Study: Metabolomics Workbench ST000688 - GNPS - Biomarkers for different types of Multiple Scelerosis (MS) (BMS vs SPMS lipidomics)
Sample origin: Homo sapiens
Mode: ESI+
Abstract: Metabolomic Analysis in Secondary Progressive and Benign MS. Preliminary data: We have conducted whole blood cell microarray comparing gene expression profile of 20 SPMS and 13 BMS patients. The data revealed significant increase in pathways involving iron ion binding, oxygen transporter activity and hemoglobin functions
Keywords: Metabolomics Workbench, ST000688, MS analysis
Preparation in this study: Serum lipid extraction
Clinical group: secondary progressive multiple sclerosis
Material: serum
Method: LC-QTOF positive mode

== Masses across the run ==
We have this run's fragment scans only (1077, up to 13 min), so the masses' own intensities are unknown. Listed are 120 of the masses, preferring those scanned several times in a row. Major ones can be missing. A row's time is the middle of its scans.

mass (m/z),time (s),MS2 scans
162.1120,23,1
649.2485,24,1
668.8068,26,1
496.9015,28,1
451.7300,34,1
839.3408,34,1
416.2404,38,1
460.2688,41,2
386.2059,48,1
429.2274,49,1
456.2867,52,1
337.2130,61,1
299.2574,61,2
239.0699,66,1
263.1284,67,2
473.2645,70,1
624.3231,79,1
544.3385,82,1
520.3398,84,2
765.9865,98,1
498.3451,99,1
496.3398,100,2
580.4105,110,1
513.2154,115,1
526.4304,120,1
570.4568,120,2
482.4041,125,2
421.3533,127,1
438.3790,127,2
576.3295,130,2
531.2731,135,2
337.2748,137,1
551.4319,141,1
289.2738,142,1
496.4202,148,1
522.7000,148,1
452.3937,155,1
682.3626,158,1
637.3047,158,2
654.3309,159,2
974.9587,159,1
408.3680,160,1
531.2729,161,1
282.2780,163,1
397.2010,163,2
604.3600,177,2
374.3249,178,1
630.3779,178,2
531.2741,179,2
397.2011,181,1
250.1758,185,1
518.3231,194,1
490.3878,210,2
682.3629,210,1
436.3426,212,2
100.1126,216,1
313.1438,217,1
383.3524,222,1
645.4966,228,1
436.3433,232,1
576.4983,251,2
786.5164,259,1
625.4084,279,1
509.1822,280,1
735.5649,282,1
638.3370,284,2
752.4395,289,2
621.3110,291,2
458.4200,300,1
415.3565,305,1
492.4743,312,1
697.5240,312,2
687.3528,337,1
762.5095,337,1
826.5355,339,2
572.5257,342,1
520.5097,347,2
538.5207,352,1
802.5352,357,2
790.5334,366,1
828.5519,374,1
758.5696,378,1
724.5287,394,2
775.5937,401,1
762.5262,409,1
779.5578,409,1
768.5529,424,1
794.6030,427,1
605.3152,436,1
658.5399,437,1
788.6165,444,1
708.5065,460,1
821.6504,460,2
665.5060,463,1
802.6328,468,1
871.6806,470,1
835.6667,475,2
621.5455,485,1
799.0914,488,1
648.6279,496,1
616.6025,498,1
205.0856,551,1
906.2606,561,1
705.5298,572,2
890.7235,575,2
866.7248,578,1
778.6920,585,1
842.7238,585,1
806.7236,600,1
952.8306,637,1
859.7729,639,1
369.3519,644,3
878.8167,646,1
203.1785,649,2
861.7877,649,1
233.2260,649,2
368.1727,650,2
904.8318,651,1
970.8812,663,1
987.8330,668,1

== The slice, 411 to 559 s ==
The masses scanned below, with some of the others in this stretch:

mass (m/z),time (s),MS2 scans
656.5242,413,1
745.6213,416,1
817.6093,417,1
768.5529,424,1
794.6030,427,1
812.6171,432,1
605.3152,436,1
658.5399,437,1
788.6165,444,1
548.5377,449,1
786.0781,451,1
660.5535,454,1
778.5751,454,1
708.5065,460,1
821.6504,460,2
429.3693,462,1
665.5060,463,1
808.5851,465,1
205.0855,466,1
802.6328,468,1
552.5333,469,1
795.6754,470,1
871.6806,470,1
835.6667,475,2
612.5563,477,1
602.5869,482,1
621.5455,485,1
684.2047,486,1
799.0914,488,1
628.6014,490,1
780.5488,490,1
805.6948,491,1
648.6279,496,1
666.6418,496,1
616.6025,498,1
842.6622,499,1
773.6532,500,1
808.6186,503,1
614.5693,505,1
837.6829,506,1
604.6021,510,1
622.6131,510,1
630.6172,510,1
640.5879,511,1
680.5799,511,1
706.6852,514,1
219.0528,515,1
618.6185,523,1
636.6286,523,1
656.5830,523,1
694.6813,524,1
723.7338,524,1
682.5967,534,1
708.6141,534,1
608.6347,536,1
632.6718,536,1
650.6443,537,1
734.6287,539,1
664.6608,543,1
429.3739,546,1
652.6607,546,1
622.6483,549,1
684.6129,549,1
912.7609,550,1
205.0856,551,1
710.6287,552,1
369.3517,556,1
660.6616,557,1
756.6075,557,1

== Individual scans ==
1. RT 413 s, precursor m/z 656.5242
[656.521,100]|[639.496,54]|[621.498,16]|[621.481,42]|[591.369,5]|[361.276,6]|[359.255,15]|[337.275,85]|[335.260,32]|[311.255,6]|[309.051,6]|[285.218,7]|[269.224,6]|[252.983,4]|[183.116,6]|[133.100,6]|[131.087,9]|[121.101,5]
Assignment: Mass differences fit NH3 to 639.496. Low-mass fragments fit 121.101 C9H13+.

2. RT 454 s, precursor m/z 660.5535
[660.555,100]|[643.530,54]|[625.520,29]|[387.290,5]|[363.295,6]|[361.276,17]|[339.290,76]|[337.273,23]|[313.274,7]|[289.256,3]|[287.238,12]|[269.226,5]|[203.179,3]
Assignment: Ion formula C41H74NO5+; adduct and structure open. Likely class: Glycerolipids.
Assigned peaks:
- m/z 203.179 C15H23+
- m/z 269.226 C20H29+
- m/z 287.238 C20H31O+
- m/z 313.274 C19H37O3+
- m/z 337.273 C21H37O3+
- m/z 339.290 C21H39O3+
- m/z 361.276 C26H35N+•
- m/z 387.290 C25H39O3+
- m/z 625.520 C41H69O4+
- m/z 643.530 C41H71O5+
- m/z 660.555 C41H74NO5+ precursor

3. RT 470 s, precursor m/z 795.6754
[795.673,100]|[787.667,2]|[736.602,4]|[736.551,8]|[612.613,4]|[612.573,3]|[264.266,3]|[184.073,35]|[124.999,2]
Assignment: Best ion formula, uncertain: C47H92N2O5P+. Another ion of the same compound would help confirm this.
Assigned peaks:
- m/z 124.999 C2H6O4P+
- m/z 184.073 C5H15NO4P+
- m/z 612.573 C41H74NO2+
- m/z 736.602 C44H83NO5P+
- m/z 795.673 C47H92N2O5P+ precursor

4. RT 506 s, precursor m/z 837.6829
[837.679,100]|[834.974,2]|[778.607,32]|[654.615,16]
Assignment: Lipid SM 42:1;O2 (C47H95N2O6P, [M+Na]+); chains and positions are not fixed.
Assigned peaks:
- m/z 778.607 C44H86NNaO6P+
- m/z 837.679 C47H95N2NaO6P+ precursor

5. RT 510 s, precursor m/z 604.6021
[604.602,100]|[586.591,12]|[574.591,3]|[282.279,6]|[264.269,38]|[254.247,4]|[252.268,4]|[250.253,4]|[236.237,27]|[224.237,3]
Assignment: Ion formula C40H78NO2+; adduct and structure open.
Assigned peaks:
- m/z 224.237 C15H30N+
- m/z 236.237 C16H30N+
- m/z 250.253 C17H32N+
- m/z 252.268 C17H34N+
- m/z 254.247 C16H32NO+
- m/z 264.269 C18H34N+
- m/z 282.279 C18H36NO+
- m/z 574.591 C39H76NO+
- m/z 586.591 C40H76NO+
- m/z 604.602 C40H78NO2+ precursor

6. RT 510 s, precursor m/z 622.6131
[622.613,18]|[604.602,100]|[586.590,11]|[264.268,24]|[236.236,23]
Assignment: Tentatively the lipid Cer 40:1;O2 (C40H79NO3, [M+H]+).
Assigned peaks:
- m/z 236.236 C16H30N+
- m/z 264.268 C18H34N+
- m/z 586.590 C40H76NO+
- m/z 604.602 C40H78NO2+
- m/z 622.613 C40H80NO3+ precursor

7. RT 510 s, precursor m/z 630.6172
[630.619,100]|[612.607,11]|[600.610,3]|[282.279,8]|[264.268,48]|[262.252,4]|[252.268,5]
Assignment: The fragments point to ceramide: Cer 18:1;O2/24:1, C42H81NO3, [M+H-H2O]+.
Assigned peaks:
- m/z 252.268 C17H34N+
- m/z 262.252 C18H32N+
- m/z 264.268 C18H34N+
- m/z 282.279 C18H36NO+
- m/z 600.610 C41H78NO+
- m/z 612.607 C42H78NO+
- m/z 630.619 C42H80NO2+ precursor

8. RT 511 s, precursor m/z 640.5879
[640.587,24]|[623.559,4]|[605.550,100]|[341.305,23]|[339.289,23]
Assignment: Lipid: DG 18:0_18:1 (C39H74O5, [M+NH4]+).
Assigned peaks:
- m/z 339.289 C21H39O3+
- m/z 341.305 C21H41O3+
- m/z 605.550 C39H73O4+
- m/z 623.559 C39H75O5+
- m/z 640.587 C39H78NO5+ precursor

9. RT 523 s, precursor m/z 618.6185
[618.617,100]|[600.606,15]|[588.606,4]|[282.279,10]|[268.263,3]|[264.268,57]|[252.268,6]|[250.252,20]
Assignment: Ion formula C41H80NO2+; adduct and structure open.
Assigned peaks:
- m/z 250.252 C17H32N+
- m/z 252.268 C17H34N+
- m/z 264.268 C18H34N+
- m/z 268.263 C17H34NO+
- m/z 282.279 C18H36NO+
- m/z 588.606 C40H78NO+
- m/z 600.606 C41H78NO+
- m/z 618.617 C41H80NO2+ precursor

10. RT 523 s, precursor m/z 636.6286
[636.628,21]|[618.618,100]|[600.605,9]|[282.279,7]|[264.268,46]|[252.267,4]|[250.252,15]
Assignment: ceramide; Cer 41:1;O2; C41H81NO3; [M+H]+.
Assigned peaks:
- m/z 250.252 C17H32N+
- m/z 252.267 C17H34N+
- m/z 264.268 C18H34N+
- m/z 282.279 C18H36NO+
- m/z 600.605 C41H78NO+
- m/z 618.618 C41H80NO2+
- m/z 636.628 C41H82NO3+ precursor

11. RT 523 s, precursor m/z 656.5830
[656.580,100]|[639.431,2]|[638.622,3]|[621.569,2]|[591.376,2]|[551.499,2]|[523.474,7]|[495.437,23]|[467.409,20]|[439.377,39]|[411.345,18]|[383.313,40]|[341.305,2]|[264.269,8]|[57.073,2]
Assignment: [M+NH4]+ of TG 36:0, C39H74O6 (rule-based lipid annotation).
Assigned peaks:
- m/z 264.269 C18H34N+
- m/z 341.305 C21H41O3+
- m/z 383.313 C23H43O4+
- m/z 411.345 C25H47O4+
- m/z 439.377 C27H51O4+
- m/z 467.409 C29H55O4+
- m/z 495.437 C31H59O4+
- m/z 656.580 C39H78NO6+ precursor

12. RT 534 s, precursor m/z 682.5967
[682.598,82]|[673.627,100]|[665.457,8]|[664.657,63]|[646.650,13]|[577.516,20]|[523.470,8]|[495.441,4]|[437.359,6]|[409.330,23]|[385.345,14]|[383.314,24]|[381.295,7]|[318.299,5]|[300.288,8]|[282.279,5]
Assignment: [M+NH4]+ of TG 38:1, C41H76O6 (rule-based lipid annotation).
Assigned peaks:
- m/z 282.279 C18H36NO+
- m/z 300.288 C18H38NO2+
- m/z 318.299 C18H40NO3+
- m/z 383.314 C23H43O4+
- m/z 409.330 C25H45O4+
- m/z 495.441 C31H59O4+
- m/z 523.470 C33H63O4+
- m/z 577.516 C37H69O4+
- m/z 682.598 C41H80NO6+ precursor

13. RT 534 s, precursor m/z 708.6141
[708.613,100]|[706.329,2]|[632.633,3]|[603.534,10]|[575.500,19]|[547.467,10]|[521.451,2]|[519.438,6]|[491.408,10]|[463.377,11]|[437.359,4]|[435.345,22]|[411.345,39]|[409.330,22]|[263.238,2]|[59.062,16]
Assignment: Level 3: TG 40:2 | C43H78O6 | [M+NH4]+.
Assigned peaks:
- m/z 263.238 C18H31O+
- m/z 409.330 C25H45O4+
- m/z 411.345 C25H47O4+
- m/z 435.345 C27H47O4+
- m/z 463.377 C29H51O4+
- m/z 491.408 C31H55O4+
- m/z 519.438 C33H59O4+
- m/z 575.500 C37H67O4+
- m/z 603.534 C39H71O4+
- m/z 708.613 C43H82NO6+ precursor

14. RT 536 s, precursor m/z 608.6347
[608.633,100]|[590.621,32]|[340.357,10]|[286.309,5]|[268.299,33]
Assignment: Ion C40H82NO2+, likely [M+H]+ of C40H81NO2; structure open.
Assigned peaks:
- m/z 268.299 C18H38N+
- m/z 286.309 C18H40NO+
- m/z 340.357 C22H46NO+
- m/z 590.621 C40H80NO+
- m/z 608.633 C40H82NO2+ precursor

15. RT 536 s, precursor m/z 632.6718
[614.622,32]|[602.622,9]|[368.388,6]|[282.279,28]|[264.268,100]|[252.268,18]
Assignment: Best ion formula, uncertain: C43H86NO+.
Assigned peaks:
- m/z 252.268 C17H34N+
- m/z 264.268 C18H34N+
- m/z 282.279 C18H36NO+
- m/z 368.388 C24H50NO+
- m/z 602.622 C41H80NO+

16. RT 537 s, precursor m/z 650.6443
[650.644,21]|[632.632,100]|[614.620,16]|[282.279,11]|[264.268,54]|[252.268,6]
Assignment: Lipid: Cer 18:1;O2/24:0 (C42H83NO3, [M+H]+).
Assigned peaks:
- m/z 252.268 C17H34N+
- m/z 264.268 C18H34N+
- m/z 282.279 C18H36NO+
- m/z 614.620 C42H80NO+
- m/z 632.632 C42H82NO2+
- m/z 650.644 C42H84NO3+ precursor

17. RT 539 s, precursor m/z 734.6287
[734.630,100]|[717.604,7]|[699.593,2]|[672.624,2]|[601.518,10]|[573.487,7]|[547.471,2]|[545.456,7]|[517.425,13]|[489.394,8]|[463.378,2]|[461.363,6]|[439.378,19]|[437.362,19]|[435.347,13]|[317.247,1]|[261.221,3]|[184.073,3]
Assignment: Lipid: TG 42:3 (C45H80O6, [M+NH4]+). Only the total of carbons and double bonds is known.
Assigned peaks:
- m/z 261.221 C18H29O+
- m/z 317.247 C21H33O2+
- m/z 435.347 C27H47O4+
- m/z 437.362 C27H49O4+
- m/z 439.378 C27H51O4+
- m/z 461.363 C29H49O4+
- m/z 463.378 C29H51O4+
- m/z 489.394 C31H53O4+
- m/z 517.425 C33H57O4+
- m/z 545.456 C35H61O4+
- m/z 547.471 C35H63O4+
- m/z 573.487 C37H65O4+
- m/z 601.518 C39H69O4+
- m/z 699.593 C45H79O5+
- m/z 717.604 C45H81O6+
- m/z 734.630 C45H84NO6+ precursor

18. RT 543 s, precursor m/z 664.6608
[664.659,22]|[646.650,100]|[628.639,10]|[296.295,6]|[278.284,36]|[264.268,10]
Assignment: Ion C43H86NO3+, likely [M+H]+ of C43H85NO3; structure open.
Assigned peaks:
- m/z 264.268 C18H34N+
- m/z 278.284 C19H36N+
- m/z 296.295 C19H38NO+
- m/z 628.639 C43H82NO+
- m/z 646.650 C43H84NO2+
- m/z 664.659 C43H86NO3+ precursor

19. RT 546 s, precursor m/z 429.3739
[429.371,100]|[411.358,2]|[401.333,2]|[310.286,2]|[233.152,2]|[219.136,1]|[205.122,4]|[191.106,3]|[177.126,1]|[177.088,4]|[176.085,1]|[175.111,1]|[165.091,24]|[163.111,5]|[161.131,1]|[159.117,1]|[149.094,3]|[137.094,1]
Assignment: Ion formula C29H49O2+; adduct and structure open. Likely class: Prenol lipids.
Structure candidates for C29H48O2 [M+H]+, most likely first:
- 0.26 Cc1c(C)c2c(c(C)c1O)CCC(C)(C=CCC(C)CCCC(C)CCCC(C)C)O2
- 0.74 other
Assigned peaks:
- m/z 159.117 C12H15+
- m/z 163.111 C11H15O+
- m/z 165.091 C10H13O2+
- m/z 175.111 C12H15O+
- m/z 177.126 C12H17O+
- m/z 191.106 C12H15O2+
- m/z 205.122 C13H17O2+
- m/z 233.152 C15H21O2+
- m/z 429.371 C29H49O2+ precursor

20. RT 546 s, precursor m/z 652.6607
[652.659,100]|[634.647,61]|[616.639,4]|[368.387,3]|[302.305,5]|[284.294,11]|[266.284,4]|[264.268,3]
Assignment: Cer 42:0;O2, C42H85NO3, [M+H]+ (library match). (ceramide).
Assigned peaks:
- m/z 266.284 C18H36N+
- m/z 284.294 C18H38NO+
- m/z 302.305 C18H40NO2+
- m/z 368.387 C24H50NO+
- m/z 616.639 C42H82NO+
- m/z 634.647 C42H84NO2+
- m/z 652.659 C42H86NO3+ precursor

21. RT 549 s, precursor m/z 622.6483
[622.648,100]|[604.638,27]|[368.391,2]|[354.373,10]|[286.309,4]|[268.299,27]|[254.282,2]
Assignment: Ion C41H84NO2+, likely [M+H]+ of C41H83NO2; structure open.
Structure candidates for C41H83NO2 [M+H]+, most likely first:
- 0.19 CCCCCCCCCCCCCCCCCCCCCCC(=O)NC(C)C(O)CCCCCCCCCCCCCCC (in silico)
- 0.81 other
Assigned peaks:
- m/z 268.299 C18H38N+
- m/z 286.309 C18H40NO+
- m/z 354.373 C23H48NO+
- m/z 604.638 C41H82NO+
- m/z 622.648 C41H84NO2+ precursor

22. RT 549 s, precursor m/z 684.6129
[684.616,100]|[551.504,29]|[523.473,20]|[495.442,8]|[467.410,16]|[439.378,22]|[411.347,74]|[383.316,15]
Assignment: triacylglycerol; TG 38:0; C41H78O6; [M+NH4]+.
Assigned peaks:
- m/z 383.316 C23H43O4+
- m/z 411.347 C25H47O4+
- m/z 439.378 C27H51O4+
- m/z 467.410 C29H55O4+
- m/z 495.442 C31H59O4+
- m/z 523.473 C33H63O4+
- m/z 551.504 C35H67O4+
- m/z 684.616 C41H82NO6+ precursor

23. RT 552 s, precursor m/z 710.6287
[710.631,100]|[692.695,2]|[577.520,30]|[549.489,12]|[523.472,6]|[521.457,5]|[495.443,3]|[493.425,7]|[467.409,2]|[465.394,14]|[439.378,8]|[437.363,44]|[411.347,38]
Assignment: triacylglycerol; TG 40:1; C43H80O6; [M+NH4]+. Only the total of carbons and double bonds is known.
Assigned peaks:
- m/z 411.347 C25H47O4+
- m/z 437.363 C27H49O4+
- m/z 439.378 C27H51O4+
- m/z 465.394 C29H53O4+
- m/z 467.409 C29H55O4+
- m/z 493.425 C31H57O4+
- m/z 495.443 C31H59O4+
- m/z 521.457 C33H61O4+
- m/z 523.472 C33H63O4+
- m/z 549.489 C35H65O4+
- m/z 577.520 C37H69O4+
- m/z 710.631 C43H84NO6+ precursor

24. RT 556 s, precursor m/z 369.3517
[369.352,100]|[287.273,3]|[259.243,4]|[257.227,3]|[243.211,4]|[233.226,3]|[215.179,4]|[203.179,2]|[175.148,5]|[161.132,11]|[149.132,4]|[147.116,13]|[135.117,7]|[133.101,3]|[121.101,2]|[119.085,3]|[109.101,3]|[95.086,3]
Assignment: Ion formula C27H45+; adduct and structure open. Likely class: Steroids and steroid derivatives.
Assigned peaks:
- m/z 95.086 C7H11+
- m/z 109.101 C8H13+
- m/z 119.085 C9H11+
- m/z 121.101 C9H13+
- m/z 133.101 C10H13+
- m/z 135.117 C10H15+
- m/z 147.116 C11H15+
- m/z 149.132 C11H17+
- m/z 161.132 C12H17+
- m/z 175.148 C13H19+
- m/z 203.179 C15H23+
- m/z 215.179 C16H23+
- m/z 233.226 C17H29+
- m/z 243.211 C18H27+
- m/z 257.227 C19H29+
- m/z 259.243 C19H31+
- m/z 287.273 C21H35+
- m/z 369.352 C27H45+ precursor

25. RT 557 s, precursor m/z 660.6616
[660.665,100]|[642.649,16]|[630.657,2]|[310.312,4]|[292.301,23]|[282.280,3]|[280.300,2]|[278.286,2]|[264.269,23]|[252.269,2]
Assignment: [M+H-H2O]+ of Cer 44:1;O2, C44H87NO3 (rule-based lipid annotation).
Assigned peaks:
- m/z 252.269 C17H34N+
- m/z 264.269 C18H34N+
- m/z 280.300 C19H38N+
- m/z 282.280 C18H36NO+
- m/z 292.301 C20H38N+
- m/z 310.312 C20H40NO+
- m/z 630.657 C43H84NO+
- m/z 660.665 C44H86NO2+ precursor

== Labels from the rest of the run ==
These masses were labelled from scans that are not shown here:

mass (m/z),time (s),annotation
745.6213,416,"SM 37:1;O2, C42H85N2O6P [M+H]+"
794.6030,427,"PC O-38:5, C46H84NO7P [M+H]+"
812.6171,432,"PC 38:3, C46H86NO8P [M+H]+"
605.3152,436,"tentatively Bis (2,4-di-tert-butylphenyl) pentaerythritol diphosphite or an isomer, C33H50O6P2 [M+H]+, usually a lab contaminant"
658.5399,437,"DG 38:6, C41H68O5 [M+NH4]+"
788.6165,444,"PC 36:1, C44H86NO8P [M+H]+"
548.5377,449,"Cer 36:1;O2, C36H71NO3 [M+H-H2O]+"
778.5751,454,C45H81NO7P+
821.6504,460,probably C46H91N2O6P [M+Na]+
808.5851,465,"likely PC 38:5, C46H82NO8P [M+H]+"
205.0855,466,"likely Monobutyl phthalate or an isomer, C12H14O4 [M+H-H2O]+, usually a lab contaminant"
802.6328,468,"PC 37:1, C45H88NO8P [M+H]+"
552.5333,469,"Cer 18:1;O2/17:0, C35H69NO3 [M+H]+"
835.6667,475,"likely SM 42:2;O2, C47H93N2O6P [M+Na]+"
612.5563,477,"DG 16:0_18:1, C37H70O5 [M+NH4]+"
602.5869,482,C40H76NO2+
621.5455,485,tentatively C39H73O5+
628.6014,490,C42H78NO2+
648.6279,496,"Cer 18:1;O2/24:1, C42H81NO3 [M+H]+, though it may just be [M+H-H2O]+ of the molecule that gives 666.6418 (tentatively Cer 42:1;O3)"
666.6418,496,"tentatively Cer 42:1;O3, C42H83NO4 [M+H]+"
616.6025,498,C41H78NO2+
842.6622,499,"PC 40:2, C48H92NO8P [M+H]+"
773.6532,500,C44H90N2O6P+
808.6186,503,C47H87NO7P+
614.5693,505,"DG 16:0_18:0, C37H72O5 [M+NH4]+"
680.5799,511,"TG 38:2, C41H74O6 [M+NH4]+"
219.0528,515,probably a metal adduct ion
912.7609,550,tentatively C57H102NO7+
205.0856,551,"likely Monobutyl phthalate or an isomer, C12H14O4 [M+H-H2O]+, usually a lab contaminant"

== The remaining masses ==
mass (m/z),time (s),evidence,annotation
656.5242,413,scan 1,no label
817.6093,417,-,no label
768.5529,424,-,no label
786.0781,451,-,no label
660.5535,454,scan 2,C41H74NO5+
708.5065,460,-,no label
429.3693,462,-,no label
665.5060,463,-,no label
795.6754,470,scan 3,tentatively C47H92N2O5P+
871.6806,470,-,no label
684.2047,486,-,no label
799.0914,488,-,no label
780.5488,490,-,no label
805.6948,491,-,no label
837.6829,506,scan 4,"SM 42:1;O2, C47H95N2O6P [M+Na]+"
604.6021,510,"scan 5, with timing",probably [M+H-H2O]+ of the molecule that gives 622.6131 (tentatively Cer 40:1;O2)
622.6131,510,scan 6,"tentatively Cer 40:1;O2, C40H79NO3 [M+H]+"
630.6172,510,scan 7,"Cer 18:1;O2/24:1, C42H81NO3 [M+H-H2O]+"
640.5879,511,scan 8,"DG 18:0_18:1, C39H74O5 [M+NH4]+"
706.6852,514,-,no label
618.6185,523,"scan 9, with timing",probably [M+H-H2O]+ of the molecule that gives 636.6286 (Cer 41:1;O2)
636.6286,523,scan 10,"Cer 41:1;O2, C41H81NO3 [M+H]+"
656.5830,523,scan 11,"TG 36:0, C39H74O6 [M+NH4]+"
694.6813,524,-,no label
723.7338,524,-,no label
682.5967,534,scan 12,"TG 38:1, C41H76O6 [M+NH4]+"
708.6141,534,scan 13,"TG 40:2, C43H78O6 [M+NH4]+"
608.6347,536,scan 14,probably C40H81NO2 [M+H]+
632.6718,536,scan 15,tentatively C43H86NO+
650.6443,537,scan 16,"Cer 18:1;O2/24:0, C42H83NO3 [M+H]+"
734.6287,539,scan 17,"TG 42:3, C45H80O6 [M+NH4]+"
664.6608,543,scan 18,probably C43H85NO3 [M+H]+
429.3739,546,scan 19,C29H49O2+
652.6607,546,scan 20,"putatively Cer 42:0;O2, C42H85NO3 [M+H]+"
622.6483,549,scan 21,probably C41H83NO2 [M+H]+
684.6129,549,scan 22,"TG 38:0, C41H78O6 [M+NH4]+"
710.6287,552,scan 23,"TG 40:1, C43H80O6 [M+NH4]+"
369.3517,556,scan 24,C27H45+
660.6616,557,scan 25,"Cer 44:1;O2, C44H87NO3 [M+H-H2O]+"
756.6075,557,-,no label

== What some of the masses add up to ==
- At 510 s, 2 masses probably come from one molecule, tentatively Cer 40:1;O2 (C40H79NO3): 622.6131 [M+H]+ and 604.6021 [M+H-H2O]+.
- At 523 s, 2 masses probably come from one molecule, Cer 41:1;O2 (C41H81NO3): 636.6286 [M+H]+ and 618.6185 [M+H-H2O]+.